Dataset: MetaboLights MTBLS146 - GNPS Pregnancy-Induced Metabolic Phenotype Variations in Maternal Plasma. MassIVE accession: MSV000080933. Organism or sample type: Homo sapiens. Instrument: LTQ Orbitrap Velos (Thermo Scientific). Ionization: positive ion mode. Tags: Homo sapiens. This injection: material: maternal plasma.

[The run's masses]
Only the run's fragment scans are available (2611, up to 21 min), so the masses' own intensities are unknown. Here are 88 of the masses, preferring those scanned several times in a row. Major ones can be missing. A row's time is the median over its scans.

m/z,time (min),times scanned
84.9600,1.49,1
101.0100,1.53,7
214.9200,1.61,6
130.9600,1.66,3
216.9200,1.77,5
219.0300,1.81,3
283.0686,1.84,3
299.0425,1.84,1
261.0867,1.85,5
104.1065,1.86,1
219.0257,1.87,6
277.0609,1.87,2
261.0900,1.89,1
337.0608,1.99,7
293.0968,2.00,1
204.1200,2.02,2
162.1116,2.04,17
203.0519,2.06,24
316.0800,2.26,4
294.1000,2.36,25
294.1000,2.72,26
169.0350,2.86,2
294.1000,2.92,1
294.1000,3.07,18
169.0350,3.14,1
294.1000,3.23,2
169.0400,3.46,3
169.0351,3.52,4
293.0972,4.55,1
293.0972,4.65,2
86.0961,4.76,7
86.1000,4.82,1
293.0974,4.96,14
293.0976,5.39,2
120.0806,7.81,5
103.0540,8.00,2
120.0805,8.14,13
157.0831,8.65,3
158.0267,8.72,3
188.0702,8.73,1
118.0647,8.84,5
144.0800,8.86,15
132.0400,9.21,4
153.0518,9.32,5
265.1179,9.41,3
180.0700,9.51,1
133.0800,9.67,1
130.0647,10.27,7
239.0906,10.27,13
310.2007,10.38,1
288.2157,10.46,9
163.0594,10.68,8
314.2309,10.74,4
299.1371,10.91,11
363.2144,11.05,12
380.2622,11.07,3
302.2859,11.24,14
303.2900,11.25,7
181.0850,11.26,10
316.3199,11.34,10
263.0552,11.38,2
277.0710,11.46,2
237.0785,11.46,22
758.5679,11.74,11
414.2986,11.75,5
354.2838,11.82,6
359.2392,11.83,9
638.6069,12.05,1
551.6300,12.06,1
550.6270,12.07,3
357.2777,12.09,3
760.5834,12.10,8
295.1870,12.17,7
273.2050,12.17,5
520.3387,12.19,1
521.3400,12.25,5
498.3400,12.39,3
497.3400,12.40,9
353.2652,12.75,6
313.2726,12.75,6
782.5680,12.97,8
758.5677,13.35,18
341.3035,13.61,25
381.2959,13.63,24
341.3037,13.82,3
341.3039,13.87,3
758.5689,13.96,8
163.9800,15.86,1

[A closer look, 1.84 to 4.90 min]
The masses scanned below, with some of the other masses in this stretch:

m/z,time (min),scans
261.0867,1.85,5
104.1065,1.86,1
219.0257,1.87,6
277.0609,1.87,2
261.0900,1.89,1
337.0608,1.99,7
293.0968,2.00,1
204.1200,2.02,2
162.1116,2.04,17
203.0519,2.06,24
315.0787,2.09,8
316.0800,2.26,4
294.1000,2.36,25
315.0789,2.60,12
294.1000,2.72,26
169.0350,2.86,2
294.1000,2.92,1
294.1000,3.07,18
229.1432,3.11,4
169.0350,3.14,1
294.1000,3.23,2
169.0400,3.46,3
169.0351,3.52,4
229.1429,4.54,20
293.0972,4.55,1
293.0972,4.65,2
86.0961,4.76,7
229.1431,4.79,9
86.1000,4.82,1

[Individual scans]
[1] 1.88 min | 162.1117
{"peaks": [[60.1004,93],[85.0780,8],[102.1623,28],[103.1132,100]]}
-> Best ion formula, uncertain: C7H16NO3+. This scan alone may not settle the call. Much of the strong signal is not assigned to this ion.

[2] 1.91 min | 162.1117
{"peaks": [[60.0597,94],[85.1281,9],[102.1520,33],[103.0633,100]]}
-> Best ion formula, uncertain: C7H16NO3+. This scan alone may not settle the call. Much of the strong signal is not assigned to this ion.

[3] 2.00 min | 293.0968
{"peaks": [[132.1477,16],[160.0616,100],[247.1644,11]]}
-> Likely EDTA, O=C(O)CN(CCN(CC(=O)O)CC(=O)O)CC(=O)O (C10H16N2O8, [M+H]+). Class: Carboxylic acids and derivatives. This scan alone may not settle the call.
Chance of each structure for C10H16N2O8 [M+H]+: EDTA, O=C(O)CN(CCN(CC(=O)O)CC(=O)O)CC(=O)O 0.78 | other 0.22
Peak assignments: m/z 160.0616 C6H10NO4+

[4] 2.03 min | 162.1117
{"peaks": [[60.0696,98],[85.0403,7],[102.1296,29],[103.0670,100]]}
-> Best ion formula, uncertain: C7H16NO3+. This scan alone may not settle the call. Much of the strong signal is not assigned to this ion.

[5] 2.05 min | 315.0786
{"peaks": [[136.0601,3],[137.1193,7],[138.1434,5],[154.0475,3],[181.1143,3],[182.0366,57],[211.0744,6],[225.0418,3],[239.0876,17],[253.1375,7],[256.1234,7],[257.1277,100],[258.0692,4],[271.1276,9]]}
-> Best ion formula, uncertain: C10H16N2NaO8+. This scan alone may not settle the call. Much of the strong signal is not assigned to this ion.

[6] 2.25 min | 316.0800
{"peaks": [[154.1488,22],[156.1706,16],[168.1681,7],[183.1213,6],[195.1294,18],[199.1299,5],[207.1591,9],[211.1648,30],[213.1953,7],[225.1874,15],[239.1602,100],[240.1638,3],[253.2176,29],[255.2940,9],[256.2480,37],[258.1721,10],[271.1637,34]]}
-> Best ion formula, uncertain: C10H16N2NaO8+. The selected precursor is its M+1 isotope peak.

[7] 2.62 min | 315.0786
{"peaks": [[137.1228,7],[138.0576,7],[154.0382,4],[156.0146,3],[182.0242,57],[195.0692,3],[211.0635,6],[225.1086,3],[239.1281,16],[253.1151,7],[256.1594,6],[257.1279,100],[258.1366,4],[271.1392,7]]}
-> Best ion formula, uncertain: C10H16N2NaO8+. This scan alone may not settle the call. Much of the strong signal is not assigned to this ion.

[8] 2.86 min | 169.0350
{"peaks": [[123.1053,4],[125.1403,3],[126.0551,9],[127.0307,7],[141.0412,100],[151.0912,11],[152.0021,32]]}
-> Likely Uric acid, O=c1[nH]c(=O)c2[nH]c(O)nc2[nH]1 (C5H4N4O3, [M+H]+). This scan alone may not settle the call.
Chance of each structure for C5H4N4O3 [M+H]+: Uric acid, O=c1[nH]c(=O)c2[nH]c(O)nc2[nH]1 0.72 | other 0.28
Peak assignments: m/z 141.0412 C4H5N4O2+ (loss of CO)

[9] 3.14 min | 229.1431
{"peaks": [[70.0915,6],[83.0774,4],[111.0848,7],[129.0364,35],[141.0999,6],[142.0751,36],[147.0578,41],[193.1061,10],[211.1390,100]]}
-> Best ion formula, uncertain: C12H21O4+. This scan alone may not settle the call. Much of the strong signal is not assigned to this ion.

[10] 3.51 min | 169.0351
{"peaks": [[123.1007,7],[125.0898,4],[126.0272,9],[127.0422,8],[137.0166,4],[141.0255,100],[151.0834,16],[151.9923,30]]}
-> Best ion formula, uncertain: C5H5N4O3+. This scan alone may not settle the call. Much of the strong signal is not assigned to this ion.

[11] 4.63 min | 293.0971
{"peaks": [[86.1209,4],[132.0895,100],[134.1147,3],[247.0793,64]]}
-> Tentatively EDTA, O=C(O)CN(CCN(CC(=O)O)CC(=O)O)CC(=O)O or a related isomer (C10H16N2O8, [M+H]+). Another ion of the same compound would help confirm this.

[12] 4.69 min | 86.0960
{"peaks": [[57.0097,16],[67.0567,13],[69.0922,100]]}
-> Best ion formula, uncertain: C5H12N+. This scan alone may not settle the call. Much of the strong signal is not assigned to this ion.

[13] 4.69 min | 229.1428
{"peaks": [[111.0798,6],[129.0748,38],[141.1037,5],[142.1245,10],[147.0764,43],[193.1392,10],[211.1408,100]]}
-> Best ion formula, uncertain: C12H21O4+. This scan alone may not settle the call. Much of the strong signal is not assigned to this ion.

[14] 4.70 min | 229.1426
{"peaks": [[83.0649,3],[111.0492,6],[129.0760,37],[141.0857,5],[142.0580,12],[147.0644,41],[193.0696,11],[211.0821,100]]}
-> Best ion formula, uncertain: C12H21O4+. This scan alone may not settle the call. Much of the strong signal is not assigned to this ion.

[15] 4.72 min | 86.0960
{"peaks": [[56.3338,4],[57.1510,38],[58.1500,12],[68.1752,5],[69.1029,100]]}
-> Best ion formula, uncertain: C5H12N+. This scan alone may not settle the call. Much of the strong signal is not assigned to this ion.

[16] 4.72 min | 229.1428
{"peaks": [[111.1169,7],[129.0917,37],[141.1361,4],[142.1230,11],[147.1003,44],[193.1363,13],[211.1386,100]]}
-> Best ion formula, uncertain: C12H21O4+. This scan alone may not settle the call. Much of the strong signal is not assigned to this ion.

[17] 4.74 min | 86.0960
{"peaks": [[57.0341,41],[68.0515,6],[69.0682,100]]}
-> The ion is C5H12N+. This scan alone may not settle the call.

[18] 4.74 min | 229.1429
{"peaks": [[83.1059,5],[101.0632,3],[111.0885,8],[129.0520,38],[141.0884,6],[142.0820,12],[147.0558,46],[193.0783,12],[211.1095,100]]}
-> The ion is C12H21O4+. This scan alone may not settle the call. Much of the strong signal is not assigned to this ion.

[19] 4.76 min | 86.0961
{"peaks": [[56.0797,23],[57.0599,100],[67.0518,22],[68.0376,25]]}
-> Best ion formula, uncertain: C5H12N+. This scan alone may not settle the call. Much of the strong signal is not assigned to this ion.

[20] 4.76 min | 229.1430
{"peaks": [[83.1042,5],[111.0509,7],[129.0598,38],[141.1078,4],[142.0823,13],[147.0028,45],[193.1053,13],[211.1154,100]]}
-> Best ion formula, uncertain: C12H21O4+. This scan alone may not settle the call. Much of the strong signal is not assigned to this ion.

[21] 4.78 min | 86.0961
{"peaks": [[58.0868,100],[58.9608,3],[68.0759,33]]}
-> Best ion formula, uncertain: C5H12N+. This scan alone may not settle the call. Much of the strong signal is not assigned to this ion.

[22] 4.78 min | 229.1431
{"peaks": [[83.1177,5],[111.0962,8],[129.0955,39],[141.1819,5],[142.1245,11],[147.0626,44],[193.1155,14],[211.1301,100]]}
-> Best ion formula, uncertain: C12H21O4+. This scan alone may not settle the call. Much of the strong signal is not assigned to this ion.

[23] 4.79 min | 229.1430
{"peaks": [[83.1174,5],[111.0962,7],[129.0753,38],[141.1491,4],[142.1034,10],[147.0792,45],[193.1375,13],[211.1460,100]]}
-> Best ion formula, uncertain: C12H21O4+. This scan alone may not settle the call. Much of the strong signal is not assigned to this ion.

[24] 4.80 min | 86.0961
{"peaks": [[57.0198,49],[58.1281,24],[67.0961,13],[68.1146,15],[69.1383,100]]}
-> Best ion formula, uncertain: C5H12N+. This scan alone may not settle the call. Much of the strong signal is not assigned to this ion.

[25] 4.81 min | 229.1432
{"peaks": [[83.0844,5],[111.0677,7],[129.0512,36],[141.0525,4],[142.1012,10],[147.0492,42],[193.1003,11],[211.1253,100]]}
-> Best ion formula, uncertain: C12H21O4+. This scan alone may not settle the call. Much of the strong signal is not assigned to this ion.

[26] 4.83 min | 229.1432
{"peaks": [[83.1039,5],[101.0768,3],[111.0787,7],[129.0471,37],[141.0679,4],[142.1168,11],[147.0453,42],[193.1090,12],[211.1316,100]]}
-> The ion is C12H21O4+. This scan alone may not settle the call. Much of the strong signal is not assigned to this ion.

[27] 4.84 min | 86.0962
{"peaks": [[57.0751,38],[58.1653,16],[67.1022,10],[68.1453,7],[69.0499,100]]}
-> Best ion formula, uncertain: C5H12N+. This scan alone may not settle the call. Much of the strong signal is not assigned to this ion.

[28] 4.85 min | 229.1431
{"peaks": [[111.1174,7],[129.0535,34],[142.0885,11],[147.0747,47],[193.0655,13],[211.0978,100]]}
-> Best ion formula, uncertain: C12H21O4+. This scan alone may not settle the call. Much of the strong signal is not assigned to this ion.

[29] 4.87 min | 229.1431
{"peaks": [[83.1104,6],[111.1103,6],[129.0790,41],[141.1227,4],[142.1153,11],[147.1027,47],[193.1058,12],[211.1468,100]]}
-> The ion is C12H21O4+. This scan alone may not settle the call. Much of the strong signal is not assigned to this ion.

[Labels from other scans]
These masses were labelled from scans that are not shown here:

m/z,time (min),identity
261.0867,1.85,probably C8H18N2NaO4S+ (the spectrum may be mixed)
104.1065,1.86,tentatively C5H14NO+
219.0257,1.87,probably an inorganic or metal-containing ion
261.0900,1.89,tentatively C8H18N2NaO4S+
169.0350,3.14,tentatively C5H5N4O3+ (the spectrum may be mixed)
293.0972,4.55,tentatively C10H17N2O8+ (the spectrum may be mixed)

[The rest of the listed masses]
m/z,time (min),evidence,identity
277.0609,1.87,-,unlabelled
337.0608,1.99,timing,"probably [M+2Na-H]+ of the molecule that gives 293.0968 (likely EDTA), usually a lab contaminant"
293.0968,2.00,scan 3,"likely EDTA, C10H16N2O8 [M+H]+, usually a lab contaminant"
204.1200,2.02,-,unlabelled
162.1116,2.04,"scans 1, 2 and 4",tentatively C7H16NO3+ (the spectrum may be mixed)
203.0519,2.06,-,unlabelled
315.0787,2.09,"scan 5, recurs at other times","tentatively C10H16N2NaO8+ (the spectrum may be mixed) (perhaps background, or a peak's tail)"
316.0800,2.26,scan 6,perhaps an isotope peak of C10H16N2NaO8+
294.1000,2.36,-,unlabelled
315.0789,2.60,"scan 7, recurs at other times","tentatively C10H16N2NaO8+ (the spectrum may be mixed) (perhaps background, or a peak's tail)"
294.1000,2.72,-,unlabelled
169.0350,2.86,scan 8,"likely Uric acid, C5H4N4O3 [M+H]+"
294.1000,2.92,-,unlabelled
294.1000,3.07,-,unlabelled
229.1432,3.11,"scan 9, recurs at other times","tentatively C12H21O4+ (the spectrum may be mixed) (perhaps background, or a peak's tail)"
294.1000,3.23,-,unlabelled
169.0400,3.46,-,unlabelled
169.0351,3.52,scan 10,tentatively C5H5N4O3+ (the spectrum may be mixed)
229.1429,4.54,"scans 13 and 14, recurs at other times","tentatively C12H21O4+ (the spectrum may be mixed) (perhaps background, or a peak's tail)"
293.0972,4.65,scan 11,"tentatively EDTA or an isomer, C10H16N2O8 [M+H]+, usually a lab contaminant"
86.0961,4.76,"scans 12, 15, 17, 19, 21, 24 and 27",tentatively C5H12N+ (the spectrum may be mixed)
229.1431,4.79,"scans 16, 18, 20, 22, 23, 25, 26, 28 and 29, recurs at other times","tentatively C12H21O4+ (the spectrum may be mixed) (perhaps background, or a peak's tail)"
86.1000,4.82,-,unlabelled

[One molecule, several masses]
- At 2.00 min, 2 masses probably come from one molecule, likely EDTA (C10H16N2O8), usually a lab contaminant: 293.0968 [M+H]+ and 337.0608 [M+2Na-H]+.